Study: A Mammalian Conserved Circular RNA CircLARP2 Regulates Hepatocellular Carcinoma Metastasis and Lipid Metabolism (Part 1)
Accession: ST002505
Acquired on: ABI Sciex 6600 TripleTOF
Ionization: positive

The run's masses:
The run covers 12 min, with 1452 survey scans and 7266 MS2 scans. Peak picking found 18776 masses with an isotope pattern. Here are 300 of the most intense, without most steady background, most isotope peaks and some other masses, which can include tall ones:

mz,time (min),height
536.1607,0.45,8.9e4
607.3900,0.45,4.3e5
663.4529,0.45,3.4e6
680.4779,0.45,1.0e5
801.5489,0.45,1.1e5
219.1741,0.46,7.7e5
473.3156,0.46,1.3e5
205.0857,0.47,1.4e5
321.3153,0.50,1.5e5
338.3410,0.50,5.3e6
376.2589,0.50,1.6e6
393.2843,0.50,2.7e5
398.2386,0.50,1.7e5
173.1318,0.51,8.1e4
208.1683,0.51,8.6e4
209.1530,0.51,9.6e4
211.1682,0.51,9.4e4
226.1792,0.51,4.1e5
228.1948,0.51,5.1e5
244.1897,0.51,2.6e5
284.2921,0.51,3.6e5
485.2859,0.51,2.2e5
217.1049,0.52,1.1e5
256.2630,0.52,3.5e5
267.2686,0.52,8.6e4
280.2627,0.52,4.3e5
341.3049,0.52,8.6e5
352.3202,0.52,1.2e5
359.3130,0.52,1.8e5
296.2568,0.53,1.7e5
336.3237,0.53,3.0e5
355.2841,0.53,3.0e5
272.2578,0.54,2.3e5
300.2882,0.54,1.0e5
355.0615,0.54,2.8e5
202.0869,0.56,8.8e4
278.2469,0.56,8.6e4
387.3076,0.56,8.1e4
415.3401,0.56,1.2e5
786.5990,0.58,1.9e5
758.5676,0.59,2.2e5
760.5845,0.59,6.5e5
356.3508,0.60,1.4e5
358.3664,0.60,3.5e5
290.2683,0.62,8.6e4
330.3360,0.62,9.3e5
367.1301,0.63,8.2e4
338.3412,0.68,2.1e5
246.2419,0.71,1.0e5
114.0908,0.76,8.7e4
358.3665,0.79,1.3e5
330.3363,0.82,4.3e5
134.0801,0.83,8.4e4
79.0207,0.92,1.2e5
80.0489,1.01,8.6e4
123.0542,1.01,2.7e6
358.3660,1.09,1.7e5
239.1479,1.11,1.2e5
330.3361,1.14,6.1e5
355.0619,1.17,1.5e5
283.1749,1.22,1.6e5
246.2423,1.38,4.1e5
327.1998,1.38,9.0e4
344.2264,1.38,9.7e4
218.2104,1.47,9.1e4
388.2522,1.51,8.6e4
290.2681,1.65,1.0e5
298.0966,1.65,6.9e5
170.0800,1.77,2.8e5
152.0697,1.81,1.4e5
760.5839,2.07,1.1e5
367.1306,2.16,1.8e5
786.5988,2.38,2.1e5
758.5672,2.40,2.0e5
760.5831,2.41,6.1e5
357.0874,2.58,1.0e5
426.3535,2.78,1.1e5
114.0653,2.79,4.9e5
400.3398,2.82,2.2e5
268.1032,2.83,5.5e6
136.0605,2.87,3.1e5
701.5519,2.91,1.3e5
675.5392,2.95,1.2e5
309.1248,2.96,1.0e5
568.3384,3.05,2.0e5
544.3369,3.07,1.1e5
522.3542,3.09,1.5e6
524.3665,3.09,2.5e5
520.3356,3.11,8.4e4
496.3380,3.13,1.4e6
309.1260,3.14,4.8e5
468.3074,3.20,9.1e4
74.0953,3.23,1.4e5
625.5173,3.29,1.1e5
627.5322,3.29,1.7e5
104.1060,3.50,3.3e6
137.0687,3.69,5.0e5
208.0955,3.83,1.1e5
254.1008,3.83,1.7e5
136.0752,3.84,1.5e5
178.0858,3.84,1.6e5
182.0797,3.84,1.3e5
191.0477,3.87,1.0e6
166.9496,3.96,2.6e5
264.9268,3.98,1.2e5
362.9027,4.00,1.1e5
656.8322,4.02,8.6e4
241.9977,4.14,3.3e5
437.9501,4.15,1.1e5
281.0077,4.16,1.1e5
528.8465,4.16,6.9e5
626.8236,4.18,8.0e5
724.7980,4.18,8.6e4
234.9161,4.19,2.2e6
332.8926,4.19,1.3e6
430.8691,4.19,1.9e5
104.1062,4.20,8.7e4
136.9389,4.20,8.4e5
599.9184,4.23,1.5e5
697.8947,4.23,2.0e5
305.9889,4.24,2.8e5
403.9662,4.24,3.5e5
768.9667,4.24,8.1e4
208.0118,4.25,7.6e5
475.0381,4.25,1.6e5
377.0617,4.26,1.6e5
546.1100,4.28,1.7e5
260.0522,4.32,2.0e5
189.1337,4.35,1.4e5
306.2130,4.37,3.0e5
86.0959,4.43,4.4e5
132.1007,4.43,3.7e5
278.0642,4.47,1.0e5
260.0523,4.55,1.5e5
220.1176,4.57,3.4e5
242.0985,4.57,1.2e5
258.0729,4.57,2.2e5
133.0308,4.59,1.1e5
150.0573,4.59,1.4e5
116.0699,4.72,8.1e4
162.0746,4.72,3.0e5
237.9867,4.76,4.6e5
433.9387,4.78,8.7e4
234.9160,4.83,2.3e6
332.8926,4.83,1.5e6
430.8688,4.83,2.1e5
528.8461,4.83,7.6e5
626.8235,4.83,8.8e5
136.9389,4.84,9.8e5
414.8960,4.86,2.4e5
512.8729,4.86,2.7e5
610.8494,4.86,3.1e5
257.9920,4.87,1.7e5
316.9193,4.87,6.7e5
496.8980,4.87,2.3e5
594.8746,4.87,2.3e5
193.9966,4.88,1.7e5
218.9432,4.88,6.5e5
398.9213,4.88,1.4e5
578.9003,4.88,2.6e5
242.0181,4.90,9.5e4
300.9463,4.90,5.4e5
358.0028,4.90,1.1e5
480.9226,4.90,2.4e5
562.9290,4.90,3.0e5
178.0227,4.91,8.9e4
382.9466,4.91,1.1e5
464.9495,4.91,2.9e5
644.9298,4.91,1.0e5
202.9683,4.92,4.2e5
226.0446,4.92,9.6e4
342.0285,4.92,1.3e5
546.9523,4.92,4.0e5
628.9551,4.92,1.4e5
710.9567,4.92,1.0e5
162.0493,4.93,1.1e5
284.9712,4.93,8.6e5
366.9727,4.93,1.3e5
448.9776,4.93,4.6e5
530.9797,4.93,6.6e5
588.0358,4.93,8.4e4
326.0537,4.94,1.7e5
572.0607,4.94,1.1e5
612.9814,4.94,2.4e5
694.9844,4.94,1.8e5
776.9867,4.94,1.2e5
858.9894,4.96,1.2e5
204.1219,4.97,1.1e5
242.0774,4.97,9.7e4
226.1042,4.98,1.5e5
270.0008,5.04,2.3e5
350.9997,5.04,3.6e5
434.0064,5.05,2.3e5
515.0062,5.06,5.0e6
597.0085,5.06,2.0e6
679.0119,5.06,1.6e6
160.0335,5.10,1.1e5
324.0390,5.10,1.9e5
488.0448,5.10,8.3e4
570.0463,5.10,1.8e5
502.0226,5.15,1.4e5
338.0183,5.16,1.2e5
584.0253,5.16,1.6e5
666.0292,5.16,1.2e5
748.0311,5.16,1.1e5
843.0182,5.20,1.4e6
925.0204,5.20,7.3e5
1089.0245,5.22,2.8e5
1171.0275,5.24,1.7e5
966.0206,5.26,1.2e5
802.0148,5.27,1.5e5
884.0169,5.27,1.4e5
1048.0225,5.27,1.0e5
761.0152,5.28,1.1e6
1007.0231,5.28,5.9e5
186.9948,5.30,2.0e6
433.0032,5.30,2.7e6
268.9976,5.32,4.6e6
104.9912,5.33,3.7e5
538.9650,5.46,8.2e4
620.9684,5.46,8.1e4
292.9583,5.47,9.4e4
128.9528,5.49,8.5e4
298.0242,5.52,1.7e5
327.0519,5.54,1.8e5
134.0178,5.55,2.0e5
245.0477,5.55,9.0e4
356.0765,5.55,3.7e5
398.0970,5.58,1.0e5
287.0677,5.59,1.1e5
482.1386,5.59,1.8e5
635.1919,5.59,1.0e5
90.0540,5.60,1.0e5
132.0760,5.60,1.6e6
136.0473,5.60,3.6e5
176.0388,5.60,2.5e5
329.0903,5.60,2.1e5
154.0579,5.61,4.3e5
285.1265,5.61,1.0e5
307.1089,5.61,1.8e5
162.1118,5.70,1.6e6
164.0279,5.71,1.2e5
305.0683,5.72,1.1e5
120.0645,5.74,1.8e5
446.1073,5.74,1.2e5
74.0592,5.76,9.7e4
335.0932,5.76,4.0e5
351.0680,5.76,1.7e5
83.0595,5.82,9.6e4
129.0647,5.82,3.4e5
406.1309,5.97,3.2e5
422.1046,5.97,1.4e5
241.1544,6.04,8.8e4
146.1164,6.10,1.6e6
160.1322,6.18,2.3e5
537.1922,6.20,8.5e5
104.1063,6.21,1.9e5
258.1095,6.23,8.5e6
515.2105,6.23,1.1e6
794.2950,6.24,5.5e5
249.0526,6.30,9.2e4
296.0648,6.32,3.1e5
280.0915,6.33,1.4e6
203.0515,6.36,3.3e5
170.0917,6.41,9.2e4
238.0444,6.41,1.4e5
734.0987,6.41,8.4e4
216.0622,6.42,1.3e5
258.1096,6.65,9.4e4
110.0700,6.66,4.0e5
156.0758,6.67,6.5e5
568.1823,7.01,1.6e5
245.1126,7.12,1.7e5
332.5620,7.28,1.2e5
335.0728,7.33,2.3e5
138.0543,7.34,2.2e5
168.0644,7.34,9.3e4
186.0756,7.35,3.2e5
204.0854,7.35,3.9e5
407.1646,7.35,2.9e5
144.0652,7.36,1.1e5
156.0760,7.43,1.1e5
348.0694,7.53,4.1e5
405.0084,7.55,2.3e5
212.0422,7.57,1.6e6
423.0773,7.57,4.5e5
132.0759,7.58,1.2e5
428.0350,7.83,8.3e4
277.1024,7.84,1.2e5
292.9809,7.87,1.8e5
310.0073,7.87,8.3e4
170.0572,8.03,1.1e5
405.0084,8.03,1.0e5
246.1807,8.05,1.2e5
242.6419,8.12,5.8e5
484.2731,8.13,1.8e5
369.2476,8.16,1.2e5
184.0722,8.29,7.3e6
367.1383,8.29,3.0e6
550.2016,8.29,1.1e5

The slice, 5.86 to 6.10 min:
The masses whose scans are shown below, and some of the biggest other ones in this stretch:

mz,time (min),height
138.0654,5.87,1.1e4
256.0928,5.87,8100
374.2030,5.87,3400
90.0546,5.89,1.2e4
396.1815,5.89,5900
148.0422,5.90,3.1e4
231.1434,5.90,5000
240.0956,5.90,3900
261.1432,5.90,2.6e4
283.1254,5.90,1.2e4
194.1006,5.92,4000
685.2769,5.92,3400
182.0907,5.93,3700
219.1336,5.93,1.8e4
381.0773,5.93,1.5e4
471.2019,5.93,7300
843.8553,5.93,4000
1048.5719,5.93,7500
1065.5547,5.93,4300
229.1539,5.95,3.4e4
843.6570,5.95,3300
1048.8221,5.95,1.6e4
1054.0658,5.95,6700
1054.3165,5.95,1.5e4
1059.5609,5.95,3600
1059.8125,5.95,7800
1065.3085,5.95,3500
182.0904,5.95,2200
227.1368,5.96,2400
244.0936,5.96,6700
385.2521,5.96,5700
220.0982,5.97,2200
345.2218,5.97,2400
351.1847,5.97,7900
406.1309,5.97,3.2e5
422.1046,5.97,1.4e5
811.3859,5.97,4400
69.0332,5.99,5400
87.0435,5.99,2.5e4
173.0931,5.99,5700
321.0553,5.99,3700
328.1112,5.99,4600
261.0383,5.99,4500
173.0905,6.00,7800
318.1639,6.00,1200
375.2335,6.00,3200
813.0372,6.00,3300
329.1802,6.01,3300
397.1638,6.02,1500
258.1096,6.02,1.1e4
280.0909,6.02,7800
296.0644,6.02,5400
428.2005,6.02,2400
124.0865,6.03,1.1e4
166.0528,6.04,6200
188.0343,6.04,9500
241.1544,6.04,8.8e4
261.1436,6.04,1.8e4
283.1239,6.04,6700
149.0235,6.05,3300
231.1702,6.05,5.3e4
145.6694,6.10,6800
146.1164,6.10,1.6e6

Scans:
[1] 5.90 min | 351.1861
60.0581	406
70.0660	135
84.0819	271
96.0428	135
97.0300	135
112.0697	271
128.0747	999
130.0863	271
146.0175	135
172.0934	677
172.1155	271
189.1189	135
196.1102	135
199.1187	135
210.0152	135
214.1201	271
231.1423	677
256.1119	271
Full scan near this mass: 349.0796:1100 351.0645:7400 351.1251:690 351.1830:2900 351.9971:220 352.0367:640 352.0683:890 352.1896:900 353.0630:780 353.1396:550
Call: By mass alone: 84.0819 C5H10N+, 70.0660 C4H8N+. Possible markers: 84.0819 (lysine or pipecolate immonium). No formula scored well. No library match. The spectrum may be mixed.

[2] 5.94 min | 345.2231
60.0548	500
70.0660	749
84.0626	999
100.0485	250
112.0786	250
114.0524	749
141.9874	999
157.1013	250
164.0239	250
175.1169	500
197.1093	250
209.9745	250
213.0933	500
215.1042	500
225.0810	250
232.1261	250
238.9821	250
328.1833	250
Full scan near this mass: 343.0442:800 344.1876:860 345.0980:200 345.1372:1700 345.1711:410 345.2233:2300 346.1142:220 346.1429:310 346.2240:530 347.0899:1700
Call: By mass alone: 157.1013 C12H13+, 70.0660 C4H8N+. Possible markers: 70.0660 (proline immonium). No formula scored well. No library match. The spectrum may be mixed.

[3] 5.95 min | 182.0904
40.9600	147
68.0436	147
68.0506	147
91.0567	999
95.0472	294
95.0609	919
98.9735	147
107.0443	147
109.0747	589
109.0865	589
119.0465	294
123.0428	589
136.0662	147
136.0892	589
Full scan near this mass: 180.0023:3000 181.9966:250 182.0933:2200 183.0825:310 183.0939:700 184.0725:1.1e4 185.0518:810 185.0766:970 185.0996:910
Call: By mass alone: 68.0506 C4H6N+. No formula scored well. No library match.

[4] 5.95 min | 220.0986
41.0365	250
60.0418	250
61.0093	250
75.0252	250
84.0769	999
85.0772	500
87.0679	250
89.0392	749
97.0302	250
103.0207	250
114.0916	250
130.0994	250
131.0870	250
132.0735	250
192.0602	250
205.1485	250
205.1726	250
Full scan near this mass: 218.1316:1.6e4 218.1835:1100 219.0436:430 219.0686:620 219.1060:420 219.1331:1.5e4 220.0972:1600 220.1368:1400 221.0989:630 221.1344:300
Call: By mass alone: 89.0392 C7H5+, 85.0772 C4H9N2+. No formula scored well. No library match. The spectrum may be mixed.

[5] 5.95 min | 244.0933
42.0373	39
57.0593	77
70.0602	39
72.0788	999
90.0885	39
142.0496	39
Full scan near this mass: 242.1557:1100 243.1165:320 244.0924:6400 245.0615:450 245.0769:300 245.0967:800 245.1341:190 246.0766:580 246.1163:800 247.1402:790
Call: Best ion formula, uncertain: C12H15NNaO3+. Possibly formed in the source. Some main peaks are unassigned, so the spectrum may be mixed.

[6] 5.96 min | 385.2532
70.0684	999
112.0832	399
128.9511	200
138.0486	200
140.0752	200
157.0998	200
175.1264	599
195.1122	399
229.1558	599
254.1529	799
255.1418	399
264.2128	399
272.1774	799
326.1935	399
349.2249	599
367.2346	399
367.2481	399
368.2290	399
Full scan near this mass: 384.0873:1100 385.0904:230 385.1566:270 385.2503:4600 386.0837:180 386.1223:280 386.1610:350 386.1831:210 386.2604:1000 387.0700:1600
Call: Best ion formula, uncertain: C17H33N6O4+. This scan alone may not settle the call.
Peak formulas, by exact mass: 157.0998: C12H13+ | 195.1122: C10H15N2O2+ | 229.1558: C11H21N2O3+ | 272.1774: C16H22N3O+ | 367.2481: C17H31N6O3+ (loss of H2O) | 368.2290: C17H30N5O4+ (loss of NH3)
Ranked candidates for C17H32N6O4 [M+H]+: leucylprolylarginine, CC(C)CC(N)C(=O)N1CCCC1C(=O)NC(CCCN=C(N)N)C(=O)O, p=5% | Pro-Arg-Ile, CCC(C)C(NC(=O)C(CCCN=C(N)N)NC(=O)C1CCCN1)C(=O)O, p=4% | Pro-Leu-Arg, CC(C)CC(NC(=O)C1CCCN1)C(=O)NC(CCCN=C(N)N)C(=O)O, p=4% | Ile-Pro-Arg, CCC(C)C(N)C(=O)N1CCCC1C(=O)NC(CCCN=C(N)N)C(=O)O, p=3% | other, p=84%

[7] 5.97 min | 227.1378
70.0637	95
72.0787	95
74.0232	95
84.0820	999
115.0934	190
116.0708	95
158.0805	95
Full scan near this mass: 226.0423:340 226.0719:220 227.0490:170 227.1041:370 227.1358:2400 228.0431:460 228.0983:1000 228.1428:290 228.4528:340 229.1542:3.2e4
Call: C11H19N2O3+; most likely C11H18N2O3 as [M+H]+. No structure assigned.
Peak formulas, by exact mass: 70.0637: C4H8N+ | 74.0232: C2H4NO2+ | 84.0820: C5H10N+ | 116.0708: C5H10NO2+ | 158.0805: C7H12NO3+ (loss of C4H7N)

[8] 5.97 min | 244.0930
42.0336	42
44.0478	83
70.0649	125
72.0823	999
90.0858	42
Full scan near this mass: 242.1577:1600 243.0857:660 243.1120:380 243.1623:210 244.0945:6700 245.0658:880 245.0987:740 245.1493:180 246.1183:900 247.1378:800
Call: Best ion formula, uncertain: C12H15NNaO3+. Possibly formed in the source. Some main peaks are unassigned, so the spectrum may be mixed.

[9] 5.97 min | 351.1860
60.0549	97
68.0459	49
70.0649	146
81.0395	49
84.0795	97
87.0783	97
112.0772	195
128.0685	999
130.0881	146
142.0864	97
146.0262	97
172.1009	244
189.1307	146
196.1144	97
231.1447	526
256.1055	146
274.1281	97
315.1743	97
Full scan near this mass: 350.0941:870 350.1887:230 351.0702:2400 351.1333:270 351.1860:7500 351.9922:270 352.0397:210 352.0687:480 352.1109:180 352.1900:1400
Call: By mass alone: 84.0795 C5H10N+, 70.0649 C4H8N+. No formula scored well. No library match.

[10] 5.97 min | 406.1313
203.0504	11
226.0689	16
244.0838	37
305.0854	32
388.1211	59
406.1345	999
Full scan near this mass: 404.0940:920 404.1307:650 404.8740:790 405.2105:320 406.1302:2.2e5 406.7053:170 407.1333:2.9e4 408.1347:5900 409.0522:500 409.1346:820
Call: C14H25NO11, seen as [M+Na]+. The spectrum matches Gal.beta.1-4GlcNAc, CC(=O)NC1C(O)OC(CO)C(OC2OC(CO)C(O)C(O)C2O)C1O (MSI level 2). A positional isomer or stereoisomer could give the same spectrum. Compound class: Organic oxygen compounds / Organooxygen compounds.
Peak formulas, by exact mass: 203.0504: C6H12NaO6+ | 226.0689: C8H13NNaO5+ | 388.1211: C14H23NNaO10+ (loss of H2O) | 406.1345: C14H25NNaO11+ precursor

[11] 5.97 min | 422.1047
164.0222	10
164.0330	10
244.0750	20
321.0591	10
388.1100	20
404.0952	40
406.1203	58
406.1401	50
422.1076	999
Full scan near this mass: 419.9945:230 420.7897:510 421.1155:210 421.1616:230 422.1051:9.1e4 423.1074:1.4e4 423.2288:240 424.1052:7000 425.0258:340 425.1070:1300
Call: Appears at about the same time as scan 10, and together they fit one molecule, C14H25NO11, as [M+Na]+ there and [M+K]+ here. The ion is then C14H25KNO11+.

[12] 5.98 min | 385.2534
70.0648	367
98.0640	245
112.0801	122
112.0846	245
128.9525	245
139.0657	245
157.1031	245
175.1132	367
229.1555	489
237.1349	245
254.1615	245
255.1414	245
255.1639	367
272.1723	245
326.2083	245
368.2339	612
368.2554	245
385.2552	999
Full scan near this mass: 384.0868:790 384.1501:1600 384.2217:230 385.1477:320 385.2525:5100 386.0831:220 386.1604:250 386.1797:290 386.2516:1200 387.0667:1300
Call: Best ion formula, uncertain: C17H33N6O4+. This scan alone may not settle the call.
Peak formulas, by exact mass: 70.0648: C4H8N+ | 175.1132: C12H15O+ | 229.1555: C11H21N2O3+ | 237.1349: C11H17N4O2+ | 254.1615: C11H20N5O2+ | 272.1723: C11H22N5O3+ | 326.2083: C16H28N3O4+ (loss of CH5N3) | 385.2552: C17H33N6O4+ precursor
Ranked candidates for C17H32N6O4 [M+H]+: leucylprolylarginine, CC(C)CC(N)C(=O)N1CCCC1C(=O)NC(CCCN=C(N)N)C(=O)O, p=5% | Pro-Arg-Ile, CCC(C)C(NC(=O)C(CCCN=C(N)N)NC(=O)C1CCCN1)C(=O)O, p=4% | Pro-Leu-Arg, CC(C)CC(NC(=O)C1CCCN1)C(=O)NC(CCCN=C(N)N)C(=O)O, p=4% | Ile-Pro-Arg, CCC(C)C(N)C(=O)N1CCCC1C(=O)NC(CCCN=C(N)N)C(=O)O, p=3% | other, p=84%

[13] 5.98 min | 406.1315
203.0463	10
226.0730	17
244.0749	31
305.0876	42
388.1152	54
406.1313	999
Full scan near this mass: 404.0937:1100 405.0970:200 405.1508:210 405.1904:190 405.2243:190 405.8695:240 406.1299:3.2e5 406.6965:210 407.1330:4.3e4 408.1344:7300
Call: Ion formula C14H25NNaO11+; adduct and structure open. This scan alone may not settle the call.

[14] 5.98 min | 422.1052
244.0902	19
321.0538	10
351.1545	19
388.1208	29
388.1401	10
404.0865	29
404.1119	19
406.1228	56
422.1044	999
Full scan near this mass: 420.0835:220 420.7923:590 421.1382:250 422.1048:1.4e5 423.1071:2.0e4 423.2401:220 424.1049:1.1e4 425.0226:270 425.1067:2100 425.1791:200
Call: Elutes with scan 10, and together they fit one molecule, C14H25NO11, as [M+Na]+ there and [M+K]+ here. So this ion is probably C14H25KNO11+.

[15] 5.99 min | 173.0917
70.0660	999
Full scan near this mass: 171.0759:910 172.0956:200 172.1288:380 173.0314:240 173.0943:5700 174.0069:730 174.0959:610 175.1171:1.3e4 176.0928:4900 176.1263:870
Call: C7H13N2O3+; most likely C7H12N2O3 as [M+H]+. No structure assigned. Class: Carboxylic acids and derivatives. This scan alone may not settle the call.
Peak formulas, by exact mass: 70.0660: C4H8N+
Ranked candidates for C7H12N2O3 [M+H]+: H-pro-gly-oh, O=C(O)CNC(=O)C1CCCN1, p=11% | other, p=89%

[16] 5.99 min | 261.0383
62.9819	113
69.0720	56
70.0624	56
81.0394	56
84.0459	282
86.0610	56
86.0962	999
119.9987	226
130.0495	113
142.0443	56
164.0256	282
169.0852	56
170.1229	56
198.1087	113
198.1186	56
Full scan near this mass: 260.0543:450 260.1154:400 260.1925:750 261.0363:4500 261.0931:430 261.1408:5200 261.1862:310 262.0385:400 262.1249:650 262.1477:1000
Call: By mass alone: 86.0610 C4H8NO+. No formula scored well. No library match. The spectrum may be mixed.

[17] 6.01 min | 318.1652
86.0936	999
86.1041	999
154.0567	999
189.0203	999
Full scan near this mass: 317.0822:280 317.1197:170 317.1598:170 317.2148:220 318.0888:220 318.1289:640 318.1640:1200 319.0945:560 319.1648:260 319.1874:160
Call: Ion formula C13H24N3O6+; adduct and structure open. This scan alone may not settle the call. Some main peaks are unassigned, so the spectrum may be mixed. The spectrum may be mixed.

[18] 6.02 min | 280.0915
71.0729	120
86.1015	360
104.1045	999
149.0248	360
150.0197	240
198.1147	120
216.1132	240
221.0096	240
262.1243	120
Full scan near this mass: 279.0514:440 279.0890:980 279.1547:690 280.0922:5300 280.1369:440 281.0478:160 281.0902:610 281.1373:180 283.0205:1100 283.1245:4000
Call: Ion formula C8H20NNaO6P+; adduct and structure open. This scan alone may not settle the call. Some main peaks are unassigned, so the spectrum may be mixed.

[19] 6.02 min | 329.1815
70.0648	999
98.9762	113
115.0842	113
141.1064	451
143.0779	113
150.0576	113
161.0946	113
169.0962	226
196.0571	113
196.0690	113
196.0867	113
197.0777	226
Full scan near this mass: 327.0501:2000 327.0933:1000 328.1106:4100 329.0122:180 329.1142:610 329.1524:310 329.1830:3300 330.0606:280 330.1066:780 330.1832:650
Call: C14H25N4O5+; most likely C14H24N4O5 as [M+H]+. No structure assigned.
Peak formulas, by exact mass: 70.0648: C4H8N+ | 169.0962: C8H13N2O2+ | 196.0867: C12H10N3+
Ranked candidates for C14H24N4O5 [M+H]+: CC(N)C(=O)N1CCCC1C(=O)NC(C)C(=O)NC(C)C(=O)O, p=9% | CC(NC(=O)C(C)NC(=O)C(C)NC(=O)C1CCCN1)C(=O)O, p=6% | other, p=85%

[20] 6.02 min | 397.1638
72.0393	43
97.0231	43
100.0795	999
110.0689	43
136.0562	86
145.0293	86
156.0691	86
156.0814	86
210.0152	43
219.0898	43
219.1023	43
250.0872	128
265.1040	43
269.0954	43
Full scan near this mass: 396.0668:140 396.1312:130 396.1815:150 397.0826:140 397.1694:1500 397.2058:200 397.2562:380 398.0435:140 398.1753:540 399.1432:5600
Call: Ion formula C16H25N6O4S+; adduct and structure open. This scan alone may not settle the call. Some main peaks are unassigned, so the spectrum may be mixed.

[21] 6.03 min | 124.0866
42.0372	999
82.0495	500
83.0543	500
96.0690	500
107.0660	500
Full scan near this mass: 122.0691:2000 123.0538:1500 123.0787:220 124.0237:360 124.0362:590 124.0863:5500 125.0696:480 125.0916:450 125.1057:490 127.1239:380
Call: Best ion formula, uncertain: C6H10N3+. Possibly formed in the source. Some main peaks are unassigned, so the spectrum may be mixed.

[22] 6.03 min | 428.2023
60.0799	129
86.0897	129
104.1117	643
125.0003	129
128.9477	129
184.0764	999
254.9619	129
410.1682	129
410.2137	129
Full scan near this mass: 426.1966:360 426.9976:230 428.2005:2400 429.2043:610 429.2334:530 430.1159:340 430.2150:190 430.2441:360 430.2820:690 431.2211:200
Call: A weak lead: LPC 9:1;O2, C17H34NO9P, [M+H]+. This scan alone may not settle the call.
Peak formulas, by exact mass: 60.0799: C3H10N+ | 125.0003: C2H6O4P+ | 184.0764: C12H10NO+

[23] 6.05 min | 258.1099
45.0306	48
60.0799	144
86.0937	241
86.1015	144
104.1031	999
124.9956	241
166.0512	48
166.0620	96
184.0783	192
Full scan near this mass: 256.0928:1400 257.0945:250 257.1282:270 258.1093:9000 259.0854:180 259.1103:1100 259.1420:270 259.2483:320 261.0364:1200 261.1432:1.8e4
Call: Ion formula C8H21NO6P+; adduct and structure open. Another ion of the same compound would help confirm this. Some main peaks are unassigned, so the spectrum may be mixed.

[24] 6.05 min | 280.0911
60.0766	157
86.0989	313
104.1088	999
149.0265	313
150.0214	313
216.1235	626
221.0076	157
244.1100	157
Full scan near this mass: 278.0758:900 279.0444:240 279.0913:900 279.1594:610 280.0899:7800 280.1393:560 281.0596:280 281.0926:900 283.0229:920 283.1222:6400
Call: Ion formula C8H20NNaO6P+; adduct and structure open. This scan alone may not settle the call. Some main peaks are unassigned, so the spectrum may be mixed.

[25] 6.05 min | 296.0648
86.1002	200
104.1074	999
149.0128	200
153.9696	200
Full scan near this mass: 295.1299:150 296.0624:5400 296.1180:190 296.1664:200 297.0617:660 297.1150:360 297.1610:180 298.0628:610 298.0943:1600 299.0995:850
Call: [M+K]+ of C8H20NO6P; best candidate, uncertain: Glycero-3-phosphocholine, C[N+](C)(C)CCOP(=O)([O-])OCC(O)CO.
Peak formulas, by exact mass: 104.1074: C5H14NO+
Ranked candidates for C8H20NO6P [M+K]+: Glycero-3-phosphocholine, C[N+](C)(C)CCOP(=O)([O-])OCC(O)CO, p=57% | other, p=43%

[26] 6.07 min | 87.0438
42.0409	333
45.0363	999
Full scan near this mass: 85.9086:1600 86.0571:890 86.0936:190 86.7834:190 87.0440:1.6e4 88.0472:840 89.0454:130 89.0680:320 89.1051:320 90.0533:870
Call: Ion formula C4H7O2+; adduct and structure open. This scan alone may not settle the call. Some main peaks are unassigned, so the spectrum may be mixed.

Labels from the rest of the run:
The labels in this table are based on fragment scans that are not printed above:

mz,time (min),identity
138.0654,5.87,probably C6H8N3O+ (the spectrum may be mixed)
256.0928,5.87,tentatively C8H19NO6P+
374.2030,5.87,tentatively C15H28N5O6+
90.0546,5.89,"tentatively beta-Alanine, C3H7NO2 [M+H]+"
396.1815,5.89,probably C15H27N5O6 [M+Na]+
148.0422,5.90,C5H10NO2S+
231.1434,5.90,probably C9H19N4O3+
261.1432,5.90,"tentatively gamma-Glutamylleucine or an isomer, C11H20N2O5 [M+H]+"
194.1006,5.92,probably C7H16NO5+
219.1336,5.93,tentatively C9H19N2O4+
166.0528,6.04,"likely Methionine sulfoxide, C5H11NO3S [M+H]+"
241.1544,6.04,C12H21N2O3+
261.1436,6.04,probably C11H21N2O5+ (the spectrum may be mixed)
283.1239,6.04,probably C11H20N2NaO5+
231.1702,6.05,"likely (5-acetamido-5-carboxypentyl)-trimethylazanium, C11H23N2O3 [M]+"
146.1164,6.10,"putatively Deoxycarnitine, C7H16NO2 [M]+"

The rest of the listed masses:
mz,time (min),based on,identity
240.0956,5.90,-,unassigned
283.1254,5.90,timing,probably [M+Na]+ of the molecule that gives 261.1432 (tentatively gamma-Glutamylleucine or an isomer)
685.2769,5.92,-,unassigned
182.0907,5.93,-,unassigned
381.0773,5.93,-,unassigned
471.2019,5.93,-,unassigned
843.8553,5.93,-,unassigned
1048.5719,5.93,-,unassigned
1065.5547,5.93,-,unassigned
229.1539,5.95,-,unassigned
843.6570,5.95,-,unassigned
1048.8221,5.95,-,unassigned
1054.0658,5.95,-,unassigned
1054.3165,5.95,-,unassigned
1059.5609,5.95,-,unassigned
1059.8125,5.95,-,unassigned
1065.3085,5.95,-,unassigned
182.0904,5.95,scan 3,unassigned
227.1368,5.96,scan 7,probably C11H18N2O3 [M+H]+
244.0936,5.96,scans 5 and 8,tentatively C12H15NNaO3+ (the spectrum may be mixed)
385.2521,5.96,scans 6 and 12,tentatively C17H33N6O4+
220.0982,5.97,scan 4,unassigned
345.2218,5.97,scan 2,unassigned
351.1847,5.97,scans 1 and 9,unassigned
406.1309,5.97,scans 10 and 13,"putatively Gal.beta.1-4GlcNAc or an isomer, C14H25NO11 [M+Na]+"
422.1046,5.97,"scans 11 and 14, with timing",probably [M+K]+ of the molecule that gives 406.1309 (putatively Gal.beta.1-4GlcNAc or an isomer)
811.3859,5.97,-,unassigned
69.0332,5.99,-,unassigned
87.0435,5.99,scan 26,probably C4H7O2+ (the spectrum may be mixed)
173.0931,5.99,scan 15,probably C7H12N2O3 [M+H]+
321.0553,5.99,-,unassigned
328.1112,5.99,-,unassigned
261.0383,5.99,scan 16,unassigned
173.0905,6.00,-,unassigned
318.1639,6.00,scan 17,probably C13H24N3O6+ (the spectrum may be mixed)
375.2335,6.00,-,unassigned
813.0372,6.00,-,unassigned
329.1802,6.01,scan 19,probably C14H24N4O5 [M+H]+
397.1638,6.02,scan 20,probably C16H25N6O4S+ (the spectrum may be mixed)
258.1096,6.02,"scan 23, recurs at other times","probably C8H21NO6P+ (the spectrum may be mixed) (perhaps background, or a peak's tail)"
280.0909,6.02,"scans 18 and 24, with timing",probably [M+Na]+ of the molecule that gives 296.0644 (tentatively Glycero-3-phosphocholine)
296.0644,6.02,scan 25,"tentatively Glycero-3-phosphocholine, C8H20NO6P [M+K]+"
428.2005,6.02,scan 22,"tentatively LPC 9:1;O2, C17H34NO9P [M+H]+"
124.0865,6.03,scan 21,tentatively C6H10N3+ (the spectrum may be mixed)
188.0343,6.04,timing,probably [M+Na]+ of the molecule that gives 166.0528 (likely Methionine sulfoxide)
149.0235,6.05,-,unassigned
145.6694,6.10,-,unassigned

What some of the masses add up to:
- At 5.90 min, 2 masses probably come from one molecule, tentatively gamma-Glutamylleucine or an isomer (C11H20N2O5): 261.1432 [M+H]+ and 283.1254 [M+Na]+.
- At 5.97 min, 2 masses probably come from one molecule, putatively Gal.beta.1-4GlcNAc or an isomer (C14H25NO11): 406.1309 [M+Na]+ and 422.1046 [M+K]+.
- At 6.02 min, 2 masses probably come from one molecule, tentatively Glycero-3-phosphocholine (C8H20NO6P): 296.0644 [M+K]+ and 280.0909 [M+Na]+.
- At 6.04 min, 2 masses probably come from one molecule, likely Methionine sulfoxide (C5H11NO3S): 166.0528 [M+H]+ and 188.0343 [M+Na]+.